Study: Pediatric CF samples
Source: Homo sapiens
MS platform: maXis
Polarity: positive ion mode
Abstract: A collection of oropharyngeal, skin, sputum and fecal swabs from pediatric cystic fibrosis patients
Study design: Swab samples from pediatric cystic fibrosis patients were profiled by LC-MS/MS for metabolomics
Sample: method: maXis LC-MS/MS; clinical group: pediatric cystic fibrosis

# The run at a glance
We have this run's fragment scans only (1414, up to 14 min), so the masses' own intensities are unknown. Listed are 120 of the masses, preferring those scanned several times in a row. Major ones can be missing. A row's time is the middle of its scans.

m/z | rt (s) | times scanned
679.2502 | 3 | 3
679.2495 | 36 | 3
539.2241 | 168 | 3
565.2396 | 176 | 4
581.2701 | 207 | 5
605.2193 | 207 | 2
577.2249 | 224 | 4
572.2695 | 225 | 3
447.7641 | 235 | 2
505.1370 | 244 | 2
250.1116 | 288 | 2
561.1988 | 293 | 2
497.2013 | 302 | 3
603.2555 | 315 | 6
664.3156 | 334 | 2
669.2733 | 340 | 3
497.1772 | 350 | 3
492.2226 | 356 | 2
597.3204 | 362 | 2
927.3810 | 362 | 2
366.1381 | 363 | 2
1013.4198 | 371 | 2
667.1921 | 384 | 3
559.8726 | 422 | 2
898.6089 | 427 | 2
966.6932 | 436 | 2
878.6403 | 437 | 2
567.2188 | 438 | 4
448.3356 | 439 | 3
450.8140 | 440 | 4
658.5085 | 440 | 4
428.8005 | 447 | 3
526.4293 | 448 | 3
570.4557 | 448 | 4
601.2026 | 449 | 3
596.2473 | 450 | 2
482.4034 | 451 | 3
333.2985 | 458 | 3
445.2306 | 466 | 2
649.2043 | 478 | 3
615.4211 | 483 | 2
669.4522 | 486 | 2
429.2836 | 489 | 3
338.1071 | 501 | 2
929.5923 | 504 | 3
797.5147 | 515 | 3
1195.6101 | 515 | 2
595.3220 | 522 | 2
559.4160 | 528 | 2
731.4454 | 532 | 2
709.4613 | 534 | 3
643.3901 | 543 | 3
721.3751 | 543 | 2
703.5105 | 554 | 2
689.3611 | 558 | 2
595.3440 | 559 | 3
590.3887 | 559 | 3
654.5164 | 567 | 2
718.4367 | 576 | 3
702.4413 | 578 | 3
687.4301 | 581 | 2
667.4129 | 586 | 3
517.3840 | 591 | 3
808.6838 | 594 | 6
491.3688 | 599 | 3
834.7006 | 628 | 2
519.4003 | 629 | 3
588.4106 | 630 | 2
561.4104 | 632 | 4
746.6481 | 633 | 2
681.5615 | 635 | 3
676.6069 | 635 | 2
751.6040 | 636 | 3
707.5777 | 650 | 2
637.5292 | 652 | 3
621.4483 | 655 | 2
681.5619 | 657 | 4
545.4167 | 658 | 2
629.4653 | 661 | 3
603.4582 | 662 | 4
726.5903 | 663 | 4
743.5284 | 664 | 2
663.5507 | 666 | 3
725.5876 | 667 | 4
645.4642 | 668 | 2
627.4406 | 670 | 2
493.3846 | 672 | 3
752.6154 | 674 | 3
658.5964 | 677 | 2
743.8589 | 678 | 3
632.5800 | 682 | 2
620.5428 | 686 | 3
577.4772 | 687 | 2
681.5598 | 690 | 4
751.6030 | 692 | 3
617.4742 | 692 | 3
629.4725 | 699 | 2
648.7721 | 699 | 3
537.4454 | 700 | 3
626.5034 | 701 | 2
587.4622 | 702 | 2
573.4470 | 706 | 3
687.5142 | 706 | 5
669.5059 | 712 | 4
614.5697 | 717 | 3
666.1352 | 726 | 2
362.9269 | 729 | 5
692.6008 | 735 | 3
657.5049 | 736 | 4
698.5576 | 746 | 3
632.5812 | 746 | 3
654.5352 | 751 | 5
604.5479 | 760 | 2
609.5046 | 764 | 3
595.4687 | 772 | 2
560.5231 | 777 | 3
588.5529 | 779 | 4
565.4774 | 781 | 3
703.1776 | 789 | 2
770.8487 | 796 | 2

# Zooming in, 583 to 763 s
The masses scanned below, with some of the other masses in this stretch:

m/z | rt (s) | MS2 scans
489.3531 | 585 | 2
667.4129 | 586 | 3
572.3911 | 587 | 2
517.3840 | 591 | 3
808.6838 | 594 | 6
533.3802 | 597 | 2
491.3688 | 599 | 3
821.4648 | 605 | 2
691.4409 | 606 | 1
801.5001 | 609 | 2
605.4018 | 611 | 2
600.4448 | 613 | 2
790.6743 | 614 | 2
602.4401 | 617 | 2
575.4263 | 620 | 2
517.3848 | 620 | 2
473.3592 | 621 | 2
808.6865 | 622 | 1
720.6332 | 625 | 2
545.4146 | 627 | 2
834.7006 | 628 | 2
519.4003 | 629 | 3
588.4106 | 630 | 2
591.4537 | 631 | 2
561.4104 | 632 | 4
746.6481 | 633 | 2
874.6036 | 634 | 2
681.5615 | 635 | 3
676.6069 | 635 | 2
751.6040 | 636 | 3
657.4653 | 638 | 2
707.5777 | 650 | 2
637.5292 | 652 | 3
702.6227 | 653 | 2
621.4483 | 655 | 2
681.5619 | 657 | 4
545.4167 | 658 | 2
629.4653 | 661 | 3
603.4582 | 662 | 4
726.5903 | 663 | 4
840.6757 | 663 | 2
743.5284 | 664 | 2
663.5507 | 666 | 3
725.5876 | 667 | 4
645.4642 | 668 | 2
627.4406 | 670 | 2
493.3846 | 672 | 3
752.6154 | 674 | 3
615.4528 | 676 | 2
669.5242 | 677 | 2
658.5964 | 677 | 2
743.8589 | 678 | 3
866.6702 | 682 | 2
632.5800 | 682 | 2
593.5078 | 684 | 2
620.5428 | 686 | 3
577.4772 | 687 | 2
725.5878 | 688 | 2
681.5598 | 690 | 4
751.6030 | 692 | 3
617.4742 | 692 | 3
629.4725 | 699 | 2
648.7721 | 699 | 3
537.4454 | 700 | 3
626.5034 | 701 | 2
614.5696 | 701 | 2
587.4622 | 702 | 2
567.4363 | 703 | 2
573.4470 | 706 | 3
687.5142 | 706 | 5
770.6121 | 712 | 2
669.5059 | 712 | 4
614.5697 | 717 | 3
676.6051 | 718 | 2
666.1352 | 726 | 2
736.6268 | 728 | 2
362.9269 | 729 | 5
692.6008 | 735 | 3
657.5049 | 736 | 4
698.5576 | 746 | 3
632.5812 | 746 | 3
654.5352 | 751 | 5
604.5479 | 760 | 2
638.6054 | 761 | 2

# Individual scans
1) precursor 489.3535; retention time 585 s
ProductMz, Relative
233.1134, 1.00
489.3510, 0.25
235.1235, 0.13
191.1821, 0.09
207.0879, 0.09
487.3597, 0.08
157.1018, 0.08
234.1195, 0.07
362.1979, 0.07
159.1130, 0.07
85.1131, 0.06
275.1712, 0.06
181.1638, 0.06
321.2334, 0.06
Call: Likely formula C28H50O5 ([M+Na]+, ion C28H50NaO5+). This scan alone may not settle the call. Confidence 0.84.
Fragment ions: 233.1134 = C12H18NaO3+; 489.3510 = precursor

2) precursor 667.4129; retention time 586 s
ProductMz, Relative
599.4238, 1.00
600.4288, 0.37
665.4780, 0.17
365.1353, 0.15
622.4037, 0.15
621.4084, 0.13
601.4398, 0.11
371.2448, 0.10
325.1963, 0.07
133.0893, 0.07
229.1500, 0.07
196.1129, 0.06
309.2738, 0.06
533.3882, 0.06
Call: Tentative composition C38H60NaO8+. This scan alone may not settle the call. Confidence 0.76.
Fragment ions: 325.1963 = C16H30NaO5+; 621.4084 = C37H58NaO6+ (CH2O2 lost)

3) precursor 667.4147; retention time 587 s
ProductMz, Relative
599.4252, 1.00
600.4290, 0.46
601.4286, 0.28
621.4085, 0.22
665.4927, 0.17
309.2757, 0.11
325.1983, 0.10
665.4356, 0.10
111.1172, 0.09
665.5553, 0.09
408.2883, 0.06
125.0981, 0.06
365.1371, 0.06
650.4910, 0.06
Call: Tentative composition C38H60NaO8+. This scan alone may not settle the call. Confidence 0.80.
Fragment ions: 111.1172 = C8H15+; 309.2757 = C18H38NaO2+; 365.1371 = C22H21O5+; 621.4085 = C37H58NaO6+ (CH2O2 lost)

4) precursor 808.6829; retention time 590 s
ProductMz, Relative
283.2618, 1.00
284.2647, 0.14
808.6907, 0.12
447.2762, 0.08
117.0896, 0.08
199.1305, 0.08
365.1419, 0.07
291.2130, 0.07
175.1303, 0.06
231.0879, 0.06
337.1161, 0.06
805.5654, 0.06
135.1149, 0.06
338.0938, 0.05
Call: Tentatively CCCCCCCCCCCCCCCC(=O)OCCOCCOCCOCCOCCOCCOCCOCCOCCCCCCCCCCCCC or a related isomer (C45H90O10, [M+NH4]+). This scan alone may not settle the call. Confidence 0.70.
Fragment ions: 283.2618 = C18H35O2+; 808.6907 = precursor

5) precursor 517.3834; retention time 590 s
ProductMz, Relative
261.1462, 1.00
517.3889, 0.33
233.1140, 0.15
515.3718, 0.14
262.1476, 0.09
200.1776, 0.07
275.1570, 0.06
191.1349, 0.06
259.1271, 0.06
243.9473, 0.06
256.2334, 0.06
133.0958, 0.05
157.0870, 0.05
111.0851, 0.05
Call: Likely formula C30H54O5 ([M+Na]+, ion C30H54NaO5+). This scan alone may not settle the call. Confidence 0.90.
Fragment ions: 233.1140 = C12H18NaO3+; 261.1462 = C14H22NaO3+; 517.3889 = precursor

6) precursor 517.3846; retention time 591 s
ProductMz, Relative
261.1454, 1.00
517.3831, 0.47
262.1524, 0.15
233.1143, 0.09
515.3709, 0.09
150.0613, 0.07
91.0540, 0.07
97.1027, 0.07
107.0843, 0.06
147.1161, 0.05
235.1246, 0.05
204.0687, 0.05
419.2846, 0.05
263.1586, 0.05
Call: Likely formula C30H54O5 ([M+Na]+, ion C30H54NaO5+). This scan alone may not settle the call. Confidence 0.92.
Fragment ions: 91.0540 = C7H7+; 107.0843 = C8H11+; 147.1161 = C11H15+; 233.1143 = C12H18NaO3+; 261.1454 = C14H22NaO3+; 517.3831 = precursor

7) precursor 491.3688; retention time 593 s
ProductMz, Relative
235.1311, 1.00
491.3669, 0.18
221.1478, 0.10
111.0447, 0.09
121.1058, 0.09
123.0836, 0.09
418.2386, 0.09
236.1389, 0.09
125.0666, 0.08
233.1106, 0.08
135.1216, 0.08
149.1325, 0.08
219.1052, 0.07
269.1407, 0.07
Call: Fragments with one fitting formula: 149.1325 C11H17+.

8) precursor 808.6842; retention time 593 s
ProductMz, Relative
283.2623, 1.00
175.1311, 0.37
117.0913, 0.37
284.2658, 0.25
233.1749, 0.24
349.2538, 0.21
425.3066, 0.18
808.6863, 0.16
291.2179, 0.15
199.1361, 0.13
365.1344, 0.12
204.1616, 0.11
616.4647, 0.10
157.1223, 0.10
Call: Tentatively CCCCCCCCCCCCCCCC(=O)OCCOCCOCCOCCOCCOCCOCCOCCOCCCCCCCCCCCCC or a related isomer (C45H90O10, [M+NH4]+). This scan alone may not settle the call. Confidence 0.69.
Fragment ions: 117.0913 = C6H13O2+; 157.1223 = C9H17O2+; 233.1749 = C12H25O4+; 283.2623 = C18H35O2+; 291.2179 = C18H29NO2+•; 808.6863 = precursor

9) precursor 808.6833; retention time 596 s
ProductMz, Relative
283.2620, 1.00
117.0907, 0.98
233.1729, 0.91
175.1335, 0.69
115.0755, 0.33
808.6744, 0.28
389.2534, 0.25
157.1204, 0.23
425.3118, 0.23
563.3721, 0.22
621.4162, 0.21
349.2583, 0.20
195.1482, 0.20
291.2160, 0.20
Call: Tentative composition C45H94NO10+. This scan alone may not settle the call. Confidence 0.79.
Fragment ions: 115.0755 = C6H11O2+; 117.0907 = C6H13O2+; 233.1729 = C12H25O4+; 283.2620 = C18H35O2+; 291.2160 = C15H31O5+; 349.2583 = C18H37O6+; 389.2534 = C20H37O7+

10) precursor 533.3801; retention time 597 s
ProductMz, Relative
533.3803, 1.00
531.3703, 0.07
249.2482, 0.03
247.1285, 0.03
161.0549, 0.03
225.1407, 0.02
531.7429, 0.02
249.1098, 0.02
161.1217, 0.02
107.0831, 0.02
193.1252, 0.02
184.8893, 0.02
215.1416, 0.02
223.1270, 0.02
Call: Tentative composition C30H54NaO6+. This ion alone may not settle the call.

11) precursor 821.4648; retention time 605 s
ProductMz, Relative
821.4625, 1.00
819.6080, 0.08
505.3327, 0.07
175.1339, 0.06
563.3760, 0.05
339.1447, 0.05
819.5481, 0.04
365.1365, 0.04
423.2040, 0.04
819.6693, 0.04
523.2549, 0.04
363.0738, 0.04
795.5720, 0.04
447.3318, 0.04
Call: Tentative composition C42H70NaO14+. This scan alone may not settle the call.

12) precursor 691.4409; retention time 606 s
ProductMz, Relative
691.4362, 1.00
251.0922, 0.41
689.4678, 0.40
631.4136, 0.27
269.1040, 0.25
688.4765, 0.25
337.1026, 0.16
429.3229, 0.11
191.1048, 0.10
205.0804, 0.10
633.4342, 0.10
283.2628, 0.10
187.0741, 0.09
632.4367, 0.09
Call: No annotation.

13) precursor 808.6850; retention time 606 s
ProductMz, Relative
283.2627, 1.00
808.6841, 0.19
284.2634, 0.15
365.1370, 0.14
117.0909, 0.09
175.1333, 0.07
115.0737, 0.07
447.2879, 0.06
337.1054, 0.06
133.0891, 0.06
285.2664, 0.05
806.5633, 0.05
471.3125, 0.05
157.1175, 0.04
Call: Tentatively CCCCCCCCCCCCCCCC(=O)OCCOCCOCCOCCOCCOCCOCCOCCOCCCCCCCCCCCCC or a related isomer (C45H90O10, [M+NH4]+). This scan alone may not settle the call. Confidence 0.70.
Fragment ions: 117.0909 = C6H13O2+; 175.1333 = C9H19O3+; 283.2627 = C18H35O2+; 808.6841 = precursor

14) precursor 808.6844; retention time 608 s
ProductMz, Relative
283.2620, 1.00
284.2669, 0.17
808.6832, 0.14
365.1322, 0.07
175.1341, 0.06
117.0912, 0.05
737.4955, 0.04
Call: Tentatively CCCCCCCCCCCCCCCC(=O)OCCOCCOCCOCCOCCOCCOCCOCCOCCCCCCCCCCCCC or a related isomer (C45H90O10, [M+NH4]+). This scan alone may not settle the call. Confidence 0.70.
Fragment ions: 117.0912 = C6H13O2+; 283.2620 = C18H35O2+; 808.6832 = precursor

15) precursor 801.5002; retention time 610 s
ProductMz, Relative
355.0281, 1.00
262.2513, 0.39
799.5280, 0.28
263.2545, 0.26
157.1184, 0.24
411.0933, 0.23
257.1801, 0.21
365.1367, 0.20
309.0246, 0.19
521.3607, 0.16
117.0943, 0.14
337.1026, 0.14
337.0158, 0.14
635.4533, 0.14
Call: Tentative composition C42H73O14+. This scan alone may not settle the call.

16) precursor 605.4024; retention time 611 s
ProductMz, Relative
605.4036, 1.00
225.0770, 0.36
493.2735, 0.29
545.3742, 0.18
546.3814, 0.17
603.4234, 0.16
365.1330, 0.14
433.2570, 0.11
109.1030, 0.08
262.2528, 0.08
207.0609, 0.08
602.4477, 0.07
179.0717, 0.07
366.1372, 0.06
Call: Tentative composition C33H58NaO8+. This scan alone may not settle the call.

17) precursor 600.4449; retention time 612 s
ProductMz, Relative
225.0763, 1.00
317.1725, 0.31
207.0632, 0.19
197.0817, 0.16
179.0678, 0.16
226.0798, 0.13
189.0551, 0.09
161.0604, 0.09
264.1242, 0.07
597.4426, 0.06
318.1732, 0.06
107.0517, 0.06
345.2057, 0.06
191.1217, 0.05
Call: Tentative composition C33H62NO8+. This scan alone may not settle the call.

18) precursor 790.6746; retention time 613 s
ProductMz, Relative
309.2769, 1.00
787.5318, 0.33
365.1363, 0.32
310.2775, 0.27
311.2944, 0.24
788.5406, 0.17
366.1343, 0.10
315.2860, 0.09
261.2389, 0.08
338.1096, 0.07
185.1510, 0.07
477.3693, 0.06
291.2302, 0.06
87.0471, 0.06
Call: Tentative composition C45H92NO9+. This scan alone may not settle the call. Confidence 0.70.
Fragment ions: 291.2302 = C19H31O2+; 309.2769 = C20H37O2+; 311.2944 = C20H39O2+

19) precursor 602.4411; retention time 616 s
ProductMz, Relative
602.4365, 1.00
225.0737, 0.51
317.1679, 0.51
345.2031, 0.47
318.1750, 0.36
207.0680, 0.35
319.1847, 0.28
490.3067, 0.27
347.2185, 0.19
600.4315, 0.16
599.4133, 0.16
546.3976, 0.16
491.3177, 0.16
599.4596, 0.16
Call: No annotation.

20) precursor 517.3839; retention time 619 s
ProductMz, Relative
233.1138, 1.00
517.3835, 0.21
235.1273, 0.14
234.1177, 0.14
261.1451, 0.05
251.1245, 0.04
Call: Likely formula C30H54O5 ([M+Na]+, ion C30H54NaO5+). Confidence 0.87.
Fragment ions: 233.1138 = C12H18NaO3+; 251.1245 = C12H20NaO4+; 261.1451 = C14H22NaO3+; 517.3835 = precursor

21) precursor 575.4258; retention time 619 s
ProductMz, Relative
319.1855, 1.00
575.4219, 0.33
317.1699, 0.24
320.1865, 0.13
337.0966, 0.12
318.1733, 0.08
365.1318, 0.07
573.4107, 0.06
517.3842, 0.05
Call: Tentative composition C33H60NaO6+. Confidence 0.54.
Fragment ions: 317.1699 = C17H26NaO4+; 319.1855 = C17H28NaO4+; 517.3842 = C30H54NaO5+ (C3H6O lost); 575.4219 = precursor

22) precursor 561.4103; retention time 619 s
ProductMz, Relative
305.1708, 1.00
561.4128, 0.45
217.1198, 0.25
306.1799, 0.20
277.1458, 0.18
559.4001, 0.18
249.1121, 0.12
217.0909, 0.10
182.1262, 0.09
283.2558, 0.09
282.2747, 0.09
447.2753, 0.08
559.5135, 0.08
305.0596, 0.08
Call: Tentative composition C32H58NaO6+. Confidence 0.60.
Fragment ions: 217.1198 = C12H18NaO2+; 249.1121 = C14H17O4+; 305.1708 = C16H26NaO4+; 561.4128 = precursor

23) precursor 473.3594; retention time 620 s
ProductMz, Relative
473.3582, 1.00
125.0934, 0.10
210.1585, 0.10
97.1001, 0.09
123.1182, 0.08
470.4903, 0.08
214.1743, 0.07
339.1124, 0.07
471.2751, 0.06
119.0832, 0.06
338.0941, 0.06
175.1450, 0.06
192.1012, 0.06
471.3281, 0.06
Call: Tentative composition C28H50NaO4+. This ion alone may not settle the call.

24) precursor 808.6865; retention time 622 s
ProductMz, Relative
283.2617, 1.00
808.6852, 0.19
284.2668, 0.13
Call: Tentatively CCCCCCCCCCCCCCCC(=O)OCCOCCOCCOCCOCCOCCOCCOCCOCCCCCCCCCCCCC or a related isomer (C45H90O10, [M+NH4]+). This scan alone may not settle the call. Confidence 0.70.
Fragment ions: 283.2617 = C18H35O2+; 808.6852 = precursor

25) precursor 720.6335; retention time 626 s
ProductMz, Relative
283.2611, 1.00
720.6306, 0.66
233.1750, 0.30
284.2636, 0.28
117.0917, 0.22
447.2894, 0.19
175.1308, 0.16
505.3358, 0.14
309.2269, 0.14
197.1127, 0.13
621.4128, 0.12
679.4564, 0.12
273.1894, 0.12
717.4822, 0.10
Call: No annotation.

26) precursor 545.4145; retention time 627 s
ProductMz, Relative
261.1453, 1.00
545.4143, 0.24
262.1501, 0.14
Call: Likely formula C32H58O5 ([M+Na]+, ion C32H58NaO5+). Confidence 0.84.
Fragment ions: 261.1453 = C14H22NaO3+; 545.4143 = precursor
Ranked candidates for C32H58O5 [M+Na]+: CCCCCCCCCCCCCCCCCC(=O)OC1CCC(C)C23OC(C)C(CC(O)C12C)C3O (in silico): 4%; CCCCCCCCCCCCCCCCCC(=O)OC1CCC(O)C2CC(=O)OC(C)CCCCC12 (in silico): 3%; CCCCCCCCCCCCCCCCCOC1OC2OC3(C)CCC4C(C)CCC(C1C)C24OO3 (in silico): 3%; none of these: 90%

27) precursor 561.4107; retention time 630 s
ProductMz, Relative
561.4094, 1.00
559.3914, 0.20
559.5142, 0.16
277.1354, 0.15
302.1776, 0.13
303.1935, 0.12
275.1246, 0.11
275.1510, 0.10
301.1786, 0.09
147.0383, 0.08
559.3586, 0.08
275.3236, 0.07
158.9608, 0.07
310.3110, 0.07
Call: No annotation.

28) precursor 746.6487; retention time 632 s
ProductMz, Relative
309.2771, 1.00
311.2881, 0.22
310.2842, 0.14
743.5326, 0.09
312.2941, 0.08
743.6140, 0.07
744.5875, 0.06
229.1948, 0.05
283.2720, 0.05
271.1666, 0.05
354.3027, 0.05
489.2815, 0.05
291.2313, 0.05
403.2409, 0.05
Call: Tentative composition C43H88NO8+. This ion alone may not settle the call. Confidence 0.71.
Fragment ions: 229.1948 = C17H25+; 291.2313 = C19H31O2+; 309.2771 = C20H37O2+

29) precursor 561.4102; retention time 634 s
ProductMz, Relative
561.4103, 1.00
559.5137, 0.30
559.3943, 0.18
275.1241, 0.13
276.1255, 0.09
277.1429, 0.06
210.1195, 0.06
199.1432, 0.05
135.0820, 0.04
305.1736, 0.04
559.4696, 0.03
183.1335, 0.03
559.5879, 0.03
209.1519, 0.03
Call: Tentative composition C34H57O6+. This scan alone may not settle the call.

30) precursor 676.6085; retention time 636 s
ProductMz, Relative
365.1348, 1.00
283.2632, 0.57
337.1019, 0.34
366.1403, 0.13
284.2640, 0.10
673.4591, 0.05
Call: Tentative composition C39H82NO7+.

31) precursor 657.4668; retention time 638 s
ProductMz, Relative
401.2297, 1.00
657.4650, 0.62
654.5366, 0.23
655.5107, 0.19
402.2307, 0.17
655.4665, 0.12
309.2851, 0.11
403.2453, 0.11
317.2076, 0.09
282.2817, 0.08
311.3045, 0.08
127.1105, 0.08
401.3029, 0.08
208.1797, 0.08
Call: No confident match or formula.

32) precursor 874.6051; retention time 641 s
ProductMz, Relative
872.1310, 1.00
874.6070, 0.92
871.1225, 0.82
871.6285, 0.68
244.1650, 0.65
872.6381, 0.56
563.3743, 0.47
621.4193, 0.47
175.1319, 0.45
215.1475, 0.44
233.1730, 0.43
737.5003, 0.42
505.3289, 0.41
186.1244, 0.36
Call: Unassigned.

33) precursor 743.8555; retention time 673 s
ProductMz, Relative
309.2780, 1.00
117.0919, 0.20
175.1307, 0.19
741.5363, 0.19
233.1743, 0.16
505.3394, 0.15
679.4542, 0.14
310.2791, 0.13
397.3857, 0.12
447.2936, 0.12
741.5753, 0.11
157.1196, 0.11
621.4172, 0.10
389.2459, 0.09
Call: Not annotated.

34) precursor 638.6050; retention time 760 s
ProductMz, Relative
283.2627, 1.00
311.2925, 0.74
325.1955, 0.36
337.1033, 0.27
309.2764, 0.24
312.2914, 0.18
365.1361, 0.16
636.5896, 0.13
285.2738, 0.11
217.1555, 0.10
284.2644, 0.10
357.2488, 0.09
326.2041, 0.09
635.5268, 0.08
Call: Tentative composition C40H80NO4+. Confidence 0.60.
Fragment ions: 283.2627 = C18H35O2+; 309.2764 = C20H37O2+; 311.2925 = C20H39O2+

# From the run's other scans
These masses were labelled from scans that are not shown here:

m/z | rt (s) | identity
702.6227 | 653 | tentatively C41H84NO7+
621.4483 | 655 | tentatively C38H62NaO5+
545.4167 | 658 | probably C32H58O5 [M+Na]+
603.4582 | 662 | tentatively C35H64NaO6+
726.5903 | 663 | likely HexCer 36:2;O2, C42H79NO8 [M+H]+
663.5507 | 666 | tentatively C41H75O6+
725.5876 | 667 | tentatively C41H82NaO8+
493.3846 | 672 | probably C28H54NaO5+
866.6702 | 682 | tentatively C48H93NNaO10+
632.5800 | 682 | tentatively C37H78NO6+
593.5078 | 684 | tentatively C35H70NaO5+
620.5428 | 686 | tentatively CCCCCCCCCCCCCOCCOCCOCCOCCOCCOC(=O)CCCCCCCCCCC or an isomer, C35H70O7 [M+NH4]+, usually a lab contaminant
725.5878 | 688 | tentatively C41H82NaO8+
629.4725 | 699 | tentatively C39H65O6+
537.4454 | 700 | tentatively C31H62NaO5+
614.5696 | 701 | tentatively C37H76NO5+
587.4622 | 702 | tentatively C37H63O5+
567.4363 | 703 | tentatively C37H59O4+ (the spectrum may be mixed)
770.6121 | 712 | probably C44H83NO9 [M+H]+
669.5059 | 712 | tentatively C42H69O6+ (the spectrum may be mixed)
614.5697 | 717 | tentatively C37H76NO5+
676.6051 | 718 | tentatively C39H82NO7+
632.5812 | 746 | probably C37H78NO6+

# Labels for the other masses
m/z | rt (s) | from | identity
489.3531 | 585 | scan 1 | probably C28H50O5 [M+Na]+
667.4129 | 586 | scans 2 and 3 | tentatively C38H60NaO8+
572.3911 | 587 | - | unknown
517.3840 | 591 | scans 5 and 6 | probably C30H54O5 [M+Na]+
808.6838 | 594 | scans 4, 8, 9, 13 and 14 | tentatively CCCCCCCCCCCCCCCC(=O)OCCOCCOCCOCCOCCOCCOCCOCCOCCCCCCCCCCCCC or an isomer, C45H90O10 [M+NH4]+, usually a lab contaminant
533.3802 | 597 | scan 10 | tentatively C30H54NaO6+
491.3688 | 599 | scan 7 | unknown
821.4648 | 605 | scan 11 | tentatively C42H70NaO14+
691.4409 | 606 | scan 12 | unknown
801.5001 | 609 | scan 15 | tentatively C42H73O14+
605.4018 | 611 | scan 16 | tentatively C33H58NaO8+
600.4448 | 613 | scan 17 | tentatively C33H62NO8+
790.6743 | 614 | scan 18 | tentatively C45H92NO9+
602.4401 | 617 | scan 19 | unknown
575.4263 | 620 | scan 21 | tentatively C33H60NaO6+
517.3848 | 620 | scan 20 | probably C30H54O5 [M+Na]+
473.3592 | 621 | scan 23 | tentatively C28H50NaO4+
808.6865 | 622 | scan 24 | tentatively CCCCCCCCCCCCCCCC(=O)OCCOCCOCCOCCOCCOCCOCCOCCOCCCCCCCCCCCCC or an isomer, C45H90O10 [M+NH4]+, usually a lab contaminant
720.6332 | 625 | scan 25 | unknown
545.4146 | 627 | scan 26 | probably C32H58O5 [M+Na]+
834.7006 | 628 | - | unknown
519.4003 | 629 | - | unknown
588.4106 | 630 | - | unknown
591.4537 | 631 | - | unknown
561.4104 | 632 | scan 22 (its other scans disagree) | tentatively C32H58NaO6+
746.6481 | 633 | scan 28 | tentatively C43H88NO8+
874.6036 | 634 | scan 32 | unknown
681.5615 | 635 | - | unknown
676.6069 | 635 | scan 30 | tentatively C39H82NO7+
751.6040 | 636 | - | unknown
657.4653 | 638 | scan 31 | unknown
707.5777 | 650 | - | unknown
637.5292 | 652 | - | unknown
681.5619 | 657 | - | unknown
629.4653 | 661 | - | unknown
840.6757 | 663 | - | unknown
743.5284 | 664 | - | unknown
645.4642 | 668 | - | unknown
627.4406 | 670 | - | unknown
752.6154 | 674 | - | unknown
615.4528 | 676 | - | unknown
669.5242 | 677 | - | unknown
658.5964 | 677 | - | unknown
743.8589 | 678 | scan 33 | unknown
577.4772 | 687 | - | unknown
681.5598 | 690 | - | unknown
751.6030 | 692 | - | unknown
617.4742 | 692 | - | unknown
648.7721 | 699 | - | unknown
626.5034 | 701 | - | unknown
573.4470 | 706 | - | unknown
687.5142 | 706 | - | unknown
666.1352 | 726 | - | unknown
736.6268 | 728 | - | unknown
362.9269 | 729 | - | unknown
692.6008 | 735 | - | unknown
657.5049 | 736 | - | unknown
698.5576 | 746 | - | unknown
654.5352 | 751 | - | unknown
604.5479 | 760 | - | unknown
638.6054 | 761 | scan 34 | tentatively C40H80NO4+